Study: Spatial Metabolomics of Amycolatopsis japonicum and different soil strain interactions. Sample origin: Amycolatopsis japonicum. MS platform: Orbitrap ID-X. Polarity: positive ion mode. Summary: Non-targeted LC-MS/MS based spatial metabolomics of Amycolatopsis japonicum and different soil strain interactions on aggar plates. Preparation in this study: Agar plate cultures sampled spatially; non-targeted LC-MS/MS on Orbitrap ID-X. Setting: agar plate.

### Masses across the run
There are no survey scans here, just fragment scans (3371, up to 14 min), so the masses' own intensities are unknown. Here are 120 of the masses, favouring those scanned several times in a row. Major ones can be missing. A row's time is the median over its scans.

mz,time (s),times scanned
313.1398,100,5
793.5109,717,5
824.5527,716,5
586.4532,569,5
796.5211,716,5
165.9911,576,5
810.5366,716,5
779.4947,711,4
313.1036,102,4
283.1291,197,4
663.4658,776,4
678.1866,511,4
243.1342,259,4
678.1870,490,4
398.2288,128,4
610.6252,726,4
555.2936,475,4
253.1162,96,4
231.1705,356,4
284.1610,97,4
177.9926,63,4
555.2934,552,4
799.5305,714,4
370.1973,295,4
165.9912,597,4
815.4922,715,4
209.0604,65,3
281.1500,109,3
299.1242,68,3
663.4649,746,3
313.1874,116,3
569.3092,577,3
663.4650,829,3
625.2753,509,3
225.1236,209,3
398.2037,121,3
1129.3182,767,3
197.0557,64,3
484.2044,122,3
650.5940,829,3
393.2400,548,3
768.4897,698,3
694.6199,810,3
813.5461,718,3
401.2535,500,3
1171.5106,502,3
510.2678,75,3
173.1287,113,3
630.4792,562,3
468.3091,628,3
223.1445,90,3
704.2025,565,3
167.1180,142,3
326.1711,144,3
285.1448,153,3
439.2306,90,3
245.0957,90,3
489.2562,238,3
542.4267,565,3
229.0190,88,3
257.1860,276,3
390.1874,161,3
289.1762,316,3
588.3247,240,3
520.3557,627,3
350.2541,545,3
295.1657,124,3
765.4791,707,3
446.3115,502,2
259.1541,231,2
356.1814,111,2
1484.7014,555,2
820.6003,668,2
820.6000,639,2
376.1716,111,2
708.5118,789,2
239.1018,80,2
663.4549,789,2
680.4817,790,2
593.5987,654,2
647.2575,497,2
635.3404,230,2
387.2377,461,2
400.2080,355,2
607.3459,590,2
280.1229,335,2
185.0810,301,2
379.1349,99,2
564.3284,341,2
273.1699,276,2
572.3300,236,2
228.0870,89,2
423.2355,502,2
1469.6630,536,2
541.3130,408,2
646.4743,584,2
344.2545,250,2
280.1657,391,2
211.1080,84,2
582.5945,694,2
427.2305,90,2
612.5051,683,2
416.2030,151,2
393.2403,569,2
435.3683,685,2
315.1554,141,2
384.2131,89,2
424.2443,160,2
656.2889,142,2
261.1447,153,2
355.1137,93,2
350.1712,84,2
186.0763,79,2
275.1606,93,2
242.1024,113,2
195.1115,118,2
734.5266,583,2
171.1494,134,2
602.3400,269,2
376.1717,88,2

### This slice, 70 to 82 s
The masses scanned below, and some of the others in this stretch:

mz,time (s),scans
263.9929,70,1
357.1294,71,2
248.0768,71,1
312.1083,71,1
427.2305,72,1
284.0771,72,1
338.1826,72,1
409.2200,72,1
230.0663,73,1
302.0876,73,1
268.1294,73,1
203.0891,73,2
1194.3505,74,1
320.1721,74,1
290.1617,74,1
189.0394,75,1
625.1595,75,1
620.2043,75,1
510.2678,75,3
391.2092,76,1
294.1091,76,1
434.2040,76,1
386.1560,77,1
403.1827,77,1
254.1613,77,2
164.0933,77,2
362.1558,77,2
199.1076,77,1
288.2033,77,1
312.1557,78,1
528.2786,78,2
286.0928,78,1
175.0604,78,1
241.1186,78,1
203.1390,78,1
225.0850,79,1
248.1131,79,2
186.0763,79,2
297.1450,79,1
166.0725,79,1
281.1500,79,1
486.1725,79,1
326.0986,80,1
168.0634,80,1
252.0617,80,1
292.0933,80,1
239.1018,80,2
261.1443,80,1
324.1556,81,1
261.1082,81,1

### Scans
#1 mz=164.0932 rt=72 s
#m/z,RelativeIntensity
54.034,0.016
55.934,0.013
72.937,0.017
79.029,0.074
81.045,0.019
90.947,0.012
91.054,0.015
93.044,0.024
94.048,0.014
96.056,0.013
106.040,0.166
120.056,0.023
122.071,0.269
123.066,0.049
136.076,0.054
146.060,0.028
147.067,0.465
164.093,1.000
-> C7H10N5+; most likely C7H9N5 as [M+H]+. No structure assigned. (p = 0.99).
Peak assignments:
164.093 C7H10N5+ (precursor)
147.067 C7H7N4+
123.066 C5H7N4+
122.071 C6H8N3+
120.056 C6H6N3+
106.040 C5H4N3+
93.044 C5H5N2+
81.045 C4H5N2+
79.029 C4H3N2+

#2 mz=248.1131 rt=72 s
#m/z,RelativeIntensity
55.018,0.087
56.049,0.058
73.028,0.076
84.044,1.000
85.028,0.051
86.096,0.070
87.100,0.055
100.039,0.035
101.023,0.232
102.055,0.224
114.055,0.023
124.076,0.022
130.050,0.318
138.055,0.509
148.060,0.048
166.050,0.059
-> C10H18NO6+; most likely C10H17NO6 as [M+H]+. No structure assigned. (p = 0.96).
Peak assignments:
166.050 C8H8NO3+
148.060 C5H10NO4+
138.055 C7H8NO2+
130.050 C5H8NO3+
102.055 C4H8NO2+
101.023 C4H5O3+
86.096 C5H12N+
85.028 C4H5O2+
84.044 C4H6NO+
73.028 C3H5O2+
56.049 C3H6N+
55.018 C3H3O+

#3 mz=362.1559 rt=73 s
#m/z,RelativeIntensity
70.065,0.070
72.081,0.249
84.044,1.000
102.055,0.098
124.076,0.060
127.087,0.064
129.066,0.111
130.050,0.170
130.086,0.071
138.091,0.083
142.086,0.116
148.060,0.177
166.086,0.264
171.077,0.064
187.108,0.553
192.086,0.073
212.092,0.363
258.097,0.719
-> C14H24N3O8+; most likely C14H23N3O8 as [M+H]+. No structure assigned. (p = 0.98).
Peak assignments:
258.097 C11H16NO6+
212.092 C10H14NO4+
192.086 C7H14NO5+
187.108 C8H15N2O3+
171.077 C7H11N2O3+
166.086 C9H12NO2+
148.060 C5H10NO4+
142.086 C7H12NO2+
138.091 C8H12NO+
130.086 C6H12NO2+
130.050 C5H8NO3+
129.066 C5H9N2O2+
127.087 C6H11N2O+
124.076 C7H10NO+
102.055 C4H8NO2+
84.044 C4H6NO+
72.081 C4H10N+
70.065 C4H8N+

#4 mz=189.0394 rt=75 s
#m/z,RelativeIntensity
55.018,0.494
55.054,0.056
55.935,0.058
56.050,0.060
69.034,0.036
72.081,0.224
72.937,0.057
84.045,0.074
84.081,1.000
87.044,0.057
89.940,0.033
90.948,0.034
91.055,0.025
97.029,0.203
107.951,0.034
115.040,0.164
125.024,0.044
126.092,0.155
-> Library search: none. No formula scored well. Mass differences fit C2H2O3 to 115.040. Small ions: 97.029 C5H5O2+, 87.044 C4H7O2+, 84.045 C4H6NO+, 55.054 C4H7+, 55.018 C3H3O+.

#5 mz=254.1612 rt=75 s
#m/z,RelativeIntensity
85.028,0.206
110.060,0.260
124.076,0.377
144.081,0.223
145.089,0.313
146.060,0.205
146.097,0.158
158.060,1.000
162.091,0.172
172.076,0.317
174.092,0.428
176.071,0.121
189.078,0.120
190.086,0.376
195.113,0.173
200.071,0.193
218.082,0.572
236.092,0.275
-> Tentative composition C11H20N5O2+. This scan alone may not settle the call.

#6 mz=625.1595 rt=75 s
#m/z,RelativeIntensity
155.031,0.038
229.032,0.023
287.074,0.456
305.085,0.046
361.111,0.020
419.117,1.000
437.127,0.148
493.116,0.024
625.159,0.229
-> C22H34NaO19+; most likely C22H34O19 as [M+Na]+. No structure assigned. (p = 0.82). Likely class: Organooxygen compounds.
Possible structures for C22H34O19 [M+Na]+ (probability):
Ribocitrin, O=C(O)CCC(CC(=O)O)(OC1OC(CO)C(OC2OC(CO)C(O)C2OC2OC(CO)C(O)C2O)C1O)C(=O)O: 0.46
O=C(O)CCC(CC(=O)O)(OC1OC(CO)C(OC2OC(CO)C(O)C2O)C1OC1OC(CO)C(O)C1O)C(=O)O: 0.18
something else: 0.36
Peak assignments:
625.159 C22H34NaO19+ (precursor)
305.085 C10H18NaO9+
287.074 C10H16NaO8+

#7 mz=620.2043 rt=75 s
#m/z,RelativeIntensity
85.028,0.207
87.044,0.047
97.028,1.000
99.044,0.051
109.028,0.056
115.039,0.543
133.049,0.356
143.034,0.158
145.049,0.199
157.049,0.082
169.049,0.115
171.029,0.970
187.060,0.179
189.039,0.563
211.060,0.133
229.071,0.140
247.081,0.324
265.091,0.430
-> Appears at about the same time as scan 6, and together they fit one molecule, C22H34O19, as [M+Na]+ there and [M+NH4]+ here. That would make the ion C22H38NO19+.
Possible structures for C22H34O19 [M+NH4]+ (probability):
Ribocitrin, O=C(O)CCC(CC(=O)O)(OC1OC(CO)C(OC2OC(CO)C(O)C2OC2OC(CO)C(O)C2O)C1O)C(=O)O: 0.43
O=C(O)CCC(CC(=O)O)(OC1OC(CO)C(OC2OC(CO)C(O)C2O)C1OC1OC(CO)C(O)C1O)C(=O)O: 0.11
something else: 0.46
Peak assignments:
265.091 C10H17O8+
247.081 C10H15O7+
229.071 C10H13O6+
211.060 C10H11O5+
189.039 C7H9O6+
187.060 C8H11O5+
171.029 C7H7O5+
169.049 C8H9O4+
157.049 C7H9O4+
145.049 C6H9O4+
143.034 C6H7O4+
133.049 C5H9O4+
115.039 C5H7O3+
109.028 C6H5O2+
99.044 C5H7O2+
97.028 C5H5O2+
87.044 C4H7O2+
85.028 C4H5O2+

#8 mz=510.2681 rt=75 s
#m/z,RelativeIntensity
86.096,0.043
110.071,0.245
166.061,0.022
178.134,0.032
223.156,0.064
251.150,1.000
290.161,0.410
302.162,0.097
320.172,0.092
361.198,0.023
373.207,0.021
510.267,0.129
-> Tentative composition C22H36N7O7+. Another ion of the same compound would help confirm this. (p = 0.57).
Peak assignments:
510.267 C22H36N7O7+ (precursor)
320.172 C15H22N5O3+
302.162 C15H20N5O2+
290.161 C14H20N5O2+
251.150 C12H19N4O2+
223.156 C11H19N4O+
110.071 C5H8N3+
86.096 C5H12N+

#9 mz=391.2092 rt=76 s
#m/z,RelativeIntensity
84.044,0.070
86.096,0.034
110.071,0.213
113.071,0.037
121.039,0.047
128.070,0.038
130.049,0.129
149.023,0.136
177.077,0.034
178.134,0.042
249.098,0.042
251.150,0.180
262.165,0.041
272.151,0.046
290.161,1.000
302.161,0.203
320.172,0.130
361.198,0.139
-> Tentative composition C20H32NaO6+. This spectrum alone may not be enough to confirm it.

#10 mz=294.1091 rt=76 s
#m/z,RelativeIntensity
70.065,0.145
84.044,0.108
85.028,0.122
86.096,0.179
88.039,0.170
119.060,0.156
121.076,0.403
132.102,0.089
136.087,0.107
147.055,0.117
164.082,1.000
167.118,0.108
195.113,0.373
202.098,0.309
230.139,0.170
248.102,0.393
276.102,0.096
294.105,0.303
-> C13H16N3O5+; most likely C13H15N3O5 as [M+H]+. No structure assigned. (p = 0.81). Likely class: Carboxylic acids and derivatives.
Possible structures for C13H15N3O5 [M+H]+ (probability):
O=C(O)CCC(NC(=O)c1ccnc(C2CC2)n1)C(=O)O (in silico): 0.16
something else: 0.84
Peak assignments:
294.105 C13H16N3O5+ (precursor)
202.098 C11H12N3O+
195.113 C10H15N2O2+
164.082 C8H10N3O+
147.055 C8H7N2O+
136.087 C7H10N3+
121.076 C7H9N2+
119.060 C7H7N2+
88.039 C3H6NO2+
86.096 C5H12N+
85.028 C4H5O2+
84.044 C4H6NO+
70.065 C4H8N+

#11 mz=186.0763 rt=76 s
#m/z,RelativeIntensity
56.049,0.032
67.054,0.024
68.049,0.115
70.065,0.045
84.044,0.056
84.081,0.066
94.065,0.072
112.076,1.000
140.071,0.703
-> C8H12NO4+; most likely C8H11NO4 as [M+H]+. No structure assigned. (p = 0.89).
Possible structures for C8H11NO4 [M+H]+ (probability):
CC(=O)CN1C(=O)CCC1C(=O)O (in silico): 0.09
1-(2-oxopropanoyl)pyrrolidine-2-carboxylic acid, CC(=O)C(=O)N1CCCC1C(=O)O: 0.05
something else: 0.86
Peak assignments:
140.071 C7H10NO2+
112.076 C6H10NO+
94.065 C6H8N+
84.081 C5H10N+
84.044 C4H6NO+
70.065 C4H8N+
68.049 C4H6N+

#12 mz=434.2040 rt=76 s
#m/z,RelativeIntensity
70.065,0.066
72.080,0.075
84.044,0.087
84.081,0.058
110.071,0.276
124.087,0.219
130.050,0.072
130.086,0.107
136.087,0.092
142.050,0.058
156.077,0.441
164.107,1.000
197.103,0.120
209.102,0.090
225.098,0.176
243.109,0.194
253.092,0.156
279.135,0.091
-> C20H28N5O6+; most likely C20H27N5O6 as [M+H]+. No structure assigned. (p = 0.91).
Peak assignments:
253.092 C10H13N4O4+
243.109 C9H15N4O4+
225.098 C9H13N4O3+
197.103 C8H13N4O2+
164.107 C10H14NO+
156.077 C6H10N3O2+
142.050 C6H8NO3+
136.087 C7H10N3+
130.086 C6H12NO2+
130.050 C5H8NO3+
124.087 C6H10N3+
110.071 C5H8N3+
84.081 C5H10N+
84.044 C4H6NO+
72.080 C4H10N+
70.065 C4H8N+

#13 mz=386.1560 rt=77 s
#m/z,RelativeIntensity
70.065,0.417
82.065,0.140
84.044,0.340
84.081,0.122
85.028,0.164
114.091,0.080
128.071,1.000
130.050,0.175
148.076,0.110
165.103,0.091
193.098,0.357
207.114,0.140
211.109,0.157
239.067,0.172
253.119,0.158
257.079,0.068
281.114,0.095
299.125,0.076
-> Tentative composition C16H24N3O8+. (p = 0.60).
Peak assignments:
299.125 C13H19N2O6+
253.119 C12H17N2O4+
211.109 C13H13N3+•
193.098 C10H13N2O2+
165.103 C9H13N2O+
148.076 C9H10NO+
130.050 C5H8NO3+
128.071 C6H10NO2+
114.091 C6H12NO+
85.028 C4H5O2+
84.081 C5H10N+
84.044 C4H6NO+
82.065 C5H8N+
70.065 C4H8N+

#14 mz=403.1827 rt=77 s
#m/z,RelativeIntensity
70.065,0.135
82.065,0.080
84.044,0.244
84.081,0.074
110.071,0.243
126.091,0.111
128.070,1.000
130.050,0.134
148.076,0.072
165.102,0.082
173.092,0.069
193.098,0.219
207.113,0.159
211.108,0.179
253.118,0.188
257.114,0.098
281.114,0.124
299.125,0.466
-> C16H27N4O8+; most likely C16H26N4O8 as [M+H]+. No structure assigned. (p = 0.72). Likely class: Carboxylic acids and derivatives.
Peak assignments:
281.114 C13H17N2O5+
257.114 C11H17N2O5+
253.118 C12H17N2O4+
211.108 C10H15N2O3+
207.113 C11H15N2O2+
193.098 C10H13N2O2+
173.092 C7H13N2O3+
165.102 C9H13N2O+
148.076 C9H10NO+
130.050 C5H8NO3+
128.070 C6H10NO2+
126.091 C7H12NO+
110.071 C5H8N3+
84.081 C5H10N+
84.044 C4H6NO+
82.065 C5H8N+
70.065 C4H8N+

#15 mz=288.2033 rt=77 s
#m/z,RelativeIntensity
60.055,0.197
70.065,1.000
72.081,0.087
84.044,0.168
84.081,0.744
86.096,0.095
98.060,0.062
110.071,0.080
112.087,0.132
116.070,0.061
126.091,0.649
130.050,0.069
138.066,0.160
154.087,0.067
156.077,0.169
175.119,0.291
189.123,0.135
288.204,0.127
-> C12H26N5O3+; most likely C12H25N5O3 as [M+H]+. No structure assigned. (p = 0.94).
Peak assignments:
288.204 C12H26N5O3+ (precursor)
189.123 C8H17N2O3+
175.119 C6H15N4O2+
156.077 C6H10N3O2+
154.087 C8H12NO2+
138.066 C6H8N3O+
130.050 C5H8NO3+
126.091 C7H12NO+
116.070 C5H10NO2+
112.087 C5H10N3+
110.071 C5H8N3+
98.060 C5H8NO+
86.096 C5H12N+
84.081 C5H10N+
84.044 C4H6NO+
72.081 C4H10N+
70.065 C4H8N+

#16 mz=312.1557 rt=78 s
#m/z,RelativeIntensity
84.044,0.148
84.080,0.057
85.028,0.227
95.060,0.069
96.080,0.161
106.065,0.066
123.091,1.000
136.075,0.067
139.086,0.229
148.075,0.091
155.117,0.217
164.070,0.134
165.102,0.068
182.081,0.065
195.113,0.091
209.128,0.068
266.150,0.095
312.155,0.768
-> C14H22N3O5+; most likely C14H21N3O5 as [M+H]+. No structure assigned. (p = 0.78).
Possible structures for C14H21N3O5 [M+H]+ (probability):
Cc1nn(C)c(C)c1CCC(=O)NC(CCC(=O)O)C(=O)O (in silico): 0.13
something else: 0.87
Peak assignments:
312.155 C14H22N3O5+ (precursor)
266.150 C13H20N3O3+
209.128 C11H17N2O2+
195.113 C10H15N2O2+
182.081 C9H12NO3+
165.102 C9H13N2O+
164.070 C9H10NO2+
155.117 C8H15N2O+
148.075 C9H10NO+
139.086 C7H11N2O+
136.075 C8H10NO+
123.091 C7H11N2+
106.065 C7H8N+
96.080 C6H10N+
95.060 C5H7N2+
85.028 C4H5O2+
84.080 C5H10N+
84.044 C4H6NO+

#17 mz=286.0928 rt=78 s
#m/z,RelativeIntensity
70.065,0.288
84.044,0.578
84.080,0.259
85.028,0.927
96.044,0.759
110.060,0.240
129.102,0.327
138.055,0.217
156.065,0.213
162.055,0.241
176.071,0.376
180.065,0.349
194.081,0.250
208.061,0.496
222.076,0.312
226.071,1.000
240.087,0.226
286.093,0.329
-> The ion is C12H16NO7+. (p = 0.99). Likely class: Carboxylic acids and derivatives.
Peak assignments:
286.093 C12H16NO7+ (precursor)
240.087 C11H14NO5+
226.071 C10H12NO5+
222.076 C11H12NO4+
208.061 C10H10NO4+
194.081 C10H12NO3+
180.065 C9H10NO3+
176.071 C10H10NO2+
162.055 C9H8NO2+
156.065 C7H10NO3+
138.055 C7H8NO2+
110.060 C6H8NO+
96.044 C5H6NO+
85.028 C4H5O2+
84.080 C5H10N+
84.044 C4H6NO+
70.065 C4H8N+

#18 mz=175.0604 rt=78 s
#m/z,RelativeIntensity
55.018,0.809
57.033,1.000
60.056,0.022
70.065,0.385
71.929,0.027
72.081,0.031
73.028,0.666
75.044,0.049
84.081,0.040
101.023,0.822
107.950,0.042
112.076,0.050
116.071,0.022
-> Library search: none. No formula scored well. Small ions: 112.076 C6H10NO+, 101.023 C4H5O3+, 73.028 C3H5O2+, 70.065 C4H8N+, 57.033 C3H5O+, 55.018 C3H3O+. Often a marker: 70.065 (proline immonium); isomers are possible.

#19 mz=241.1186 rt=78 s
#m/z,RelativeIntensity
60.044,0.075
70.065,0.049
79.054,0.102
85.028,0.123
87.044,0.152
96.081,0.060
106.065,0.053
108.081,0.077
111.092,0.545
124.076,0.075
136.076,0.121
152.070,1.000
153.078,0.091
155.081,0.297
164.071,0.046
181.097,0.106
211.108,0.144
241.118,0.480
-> The ion is C11H17N2O4+. (p = 0.99).
Peak assignments:
241.118 C11H17N2O4+ (precursor)
211.108 C10H15N2O3+
181.097 C9H13N2O2+
164.071 C9H10NO2+
155.081 C7H11N2O2+
152.070 C8H10NO2+
136.076 C8H10NO+
124.076 C7H10NO+
111.092 C6H11N2+
108.081 C7H10N+
106.065 C7H8N+
96.081 C6H10N+
87.044 C4H7O2+
85.028 C4H5O2+
79.054 C6H7+
70.065 C4H8N+
60.044 C2H6NO+

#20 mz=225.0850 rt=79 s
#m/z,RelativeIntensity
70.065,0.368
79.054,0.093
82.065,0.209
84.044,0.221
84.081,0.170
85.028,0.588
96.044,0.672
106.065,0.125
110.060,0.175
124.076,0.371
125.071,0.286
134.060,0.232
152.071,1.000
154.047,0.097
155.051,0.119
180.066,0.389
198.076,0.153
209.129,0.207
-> C8H14N2NaO4+; most likely C8H14N2O4 as [M+Na]+. No structure assigned. This scan alone may not settle the call. (p = 0.90).
Possible structures for C8H14N2O4 [M+Na]+ (probability):
Hydroxyprolyl-Alanine, CC(NC(=O)C1CC(O)CN1)C(=O)O: 0.37
2-[[(2S)-2-acetamidopropanoyl]amino]propanoic acid, CC(=O)NC(C)C(=O)NC(C)C(=O)O: 0.04
something else: 0.59
Peak assignments:
154.047 C5H9NNaO3+
152.071 C8H10NO2+
134.060 C8H8NO+
125.071 C6H9N2O+
124.076 C7H10NO+
110.060 C6H8NO+
106.065 C7H8N+
96.044 C5H6NO+
85.028 C4H5O2+
84.081 C5H10N+
84.044 C4H6NO+
82.065 C5H8N+
79.054 C6H7+
70.065 C4H8N+

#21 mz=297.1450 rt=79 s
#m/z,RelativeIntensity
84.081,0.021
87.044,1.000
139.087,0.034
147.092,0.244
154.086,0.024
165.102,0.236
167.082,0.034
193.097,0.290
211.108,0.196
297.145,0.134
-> Ion C14H21N2O5+; neutral C14H20N2O5, RDBE 6; structure open.
Peak assignments:
297.145 C14H21N2O5+ (precursor)
211.108 C10H15N2O3+
193.097 C10H13N2O2+
165.102 C9H13N2O+
147.092 C9H11N2+
87.044 C4H7O2+

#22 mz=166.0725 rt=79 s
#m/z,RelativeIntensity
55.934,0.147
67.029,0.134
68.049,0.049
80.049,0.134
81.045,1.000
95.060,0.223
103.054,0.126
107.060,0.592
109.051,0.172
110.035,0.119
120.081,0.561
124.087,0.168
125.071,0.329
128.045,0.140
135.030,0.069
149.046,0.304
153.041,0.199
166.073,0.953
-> C6H8N5O+; most likely C6H7N5O as [M+H]+. No structure assigned.

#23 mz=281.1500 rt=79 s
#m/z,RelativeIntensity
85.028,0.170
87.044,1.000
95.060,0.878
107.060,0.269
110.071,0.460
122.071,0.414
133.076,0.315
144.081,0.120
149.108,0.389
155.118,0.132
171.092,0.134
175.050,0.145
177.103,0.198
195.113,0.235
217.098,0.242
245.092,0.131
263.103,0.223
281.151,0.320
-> C14H21N2O4+; most likely C14H20N2O4 as [M+H]+. No structure assigned. This scan alone may not settle the call. (p = 0.76).
Peak assignments:
281.151 C14H21N2O4+ (precursor)
217.098 C12H13N2O2+
195.113 C10H15N2O2+
177.103 C10H13N2O+
171.092 C11H11N2+
155.118 C8H15N2O+
149.108 C9H13N2+
144.081 C10H10N+
133.076 C8H9N2+
107.060 C6H7N2+
95.060 C5H7N2+
87.044 C4H7O2+
85.028 C4H5O2+

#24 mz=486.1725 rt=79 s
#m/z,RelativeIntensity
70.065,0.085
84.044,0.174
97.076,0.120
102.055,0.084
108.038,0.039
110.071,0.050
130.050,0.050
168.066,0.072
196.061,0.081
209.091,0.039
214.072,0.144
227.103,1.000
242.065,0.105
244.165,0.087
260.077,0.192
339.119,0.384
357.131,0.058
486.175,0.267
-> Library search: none. Ranked ion formulas (unconfirmed): C20H28N3O11+ 0.58. The first would be C20H27N3O11 as [M+H]+. Under C20H28N3O11+: peaks explained: 339.119 C15H19N2O7+, 260.077 C10H14NO7+, 244.165 C11H22N3O3+, 242.065 C10H12NO6+, 227.103 C10H15N2O4+, 214.072 C9H12NO5+, 196.061 C9H10NO4+, 168.066 C8H10NO3+, 130.050 C5H8NO3+, 110.071 C5H8N3+, 102.055 C4H8NO2+, 97.076 C5H9N2+, 84.044 C4H6NO+, 70.065 C4H8N+.

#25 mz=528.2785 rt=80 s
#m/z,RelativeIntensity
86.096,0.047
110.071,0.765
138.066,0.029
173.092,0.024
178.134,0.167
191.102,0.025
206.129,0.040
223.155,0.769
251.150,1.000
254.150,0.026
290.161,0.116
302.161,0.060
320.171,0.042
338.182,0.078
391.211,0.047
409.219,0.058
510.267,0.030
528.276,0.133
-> Tentative composition C22H38N7O8+. (p = 0.51).
Peak assignments:
528.276 C22H38N7O8+ (precursor)
409.219 C18H29N6O5+
320.171 C15H22N5O3+
302.161 C15H20N5O2+
290.161 C14H20N5O2+
251.150 C12H19N4O2+
223.155 C11H19N4O+
178.134 C10H16N3+
110.071 C5H8N3+
86.096 C5H12N+

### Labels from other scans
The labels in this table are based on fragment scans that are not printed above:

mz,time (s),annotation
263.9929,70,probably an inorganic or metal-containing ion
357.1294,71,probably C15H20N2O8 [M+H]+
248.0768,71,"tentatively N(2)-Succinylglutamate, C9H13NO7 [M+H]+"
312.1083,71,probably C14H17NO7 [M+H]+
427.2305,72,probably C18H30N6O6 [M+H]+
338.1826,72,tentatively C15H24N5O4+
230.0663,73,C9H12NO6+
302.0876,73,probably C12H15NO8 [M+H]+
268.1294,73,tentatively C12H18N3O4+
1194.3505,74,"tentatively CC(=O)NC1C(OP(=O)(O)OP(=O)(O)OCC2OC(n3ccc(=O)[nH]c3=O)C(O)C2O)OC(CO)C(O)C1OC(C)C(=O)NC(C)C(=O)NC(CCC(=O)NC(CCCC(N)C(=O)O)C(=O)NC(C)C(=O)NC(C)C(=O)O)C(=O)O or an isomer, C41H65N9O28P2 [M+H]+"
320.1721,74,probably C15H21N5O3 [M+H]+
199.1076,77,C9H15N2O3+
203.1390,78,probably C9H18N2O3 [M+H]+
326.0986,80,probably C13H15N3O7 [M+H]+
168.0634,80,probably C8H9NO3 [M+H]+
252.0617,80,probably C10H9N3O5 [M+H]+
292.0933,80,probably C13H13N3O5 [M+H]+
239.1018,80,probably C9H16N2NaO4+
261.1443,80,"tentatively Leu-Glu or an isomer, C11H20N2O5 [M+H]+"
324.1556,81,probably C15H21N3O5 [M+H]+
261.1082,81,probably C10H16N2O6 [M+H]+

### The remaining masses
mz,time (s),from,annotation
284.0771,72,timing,probably [M+H-H2O]+ of the molecule that gives 302.0876 (C12H15NO8)
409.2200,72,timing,probably [M+H-H2O]+ of the molecule that gives 427.2305 (C18H30N6O6)
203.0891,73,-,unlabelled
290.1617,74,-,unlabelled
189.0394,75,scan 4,unlabelled
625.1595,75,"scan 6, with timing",probably [M+Na]+ of the molecule that gives 620.2043 (C22H34O19)
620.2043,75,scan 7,probably C22H34O19 [M+NH4]+
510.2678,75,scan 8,tentatively C22H36N7O7+
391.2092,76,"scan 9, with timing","tentatively C20H32NaO6+, though it may just be [M+H-2H2O]+ of the molecule that gives 427.2305 (C18H30N6O6)"
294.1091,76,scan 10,probably C13H15N3O5 [M+H]+
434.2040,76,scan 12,probably C20H27N5O6 [M+H]+
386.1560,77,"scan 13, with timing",probably [M+H-NH3]+ of the molecule that gives 403.1827 (C16H26N4O8)
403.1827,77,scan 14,probably C16H26N4O8 [M+H]+
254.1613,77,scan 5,tentatively C11H20N5O2+
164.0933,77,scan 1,probably C7H9N5 [M+H]+
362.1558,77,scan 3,probably C14H23N3O8 [M+H]+
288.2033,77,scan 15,probably C12H25N5O3 [M+H]+
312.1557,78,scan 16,probably C14H21N3O5 [M+H]+
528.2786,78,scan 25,tentatively C22H38N7O8+
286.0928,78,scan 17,C12H16NO7+
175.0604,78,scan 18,unlabelled
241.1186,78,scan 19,C11H17N2O4+
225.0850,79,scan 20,probably C8H14N2O4 [M+Na]+
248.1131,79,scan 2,probably C10H17NO6 [M+H]+
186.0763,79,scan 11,probably C8H11NO4 [M+H]+
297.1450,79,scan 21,C14H21N2O5+
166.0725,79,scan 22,probably C6H7N5O [M+H]+
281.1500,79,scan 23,probably C14H20N2O4 [M+H]+
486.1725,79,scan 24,unlabelled

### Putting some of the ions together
- At 72 s, 2 masses probably come from one molecule, C18H30N6O6: 427.2305 [M+H]+ and 409.2200 [M+H-H2O]+.
- At 73 s, 2 masses probably come from one molecule, C12H15NO8: 302.0876 [M+H]+ and 284.0771 [M+H-H2O]+.
- At 75 s, 2 masses probably come from one molecule, C22H34O19: 620.2043 [M+NH4]+ and 625.1595 [M+Na]+.
- At 77 s, 2 masses probably come from one molecule, C16H26N4O8: 403.1827 [M+H]+ and 386.1560 [M+H-NH3]+.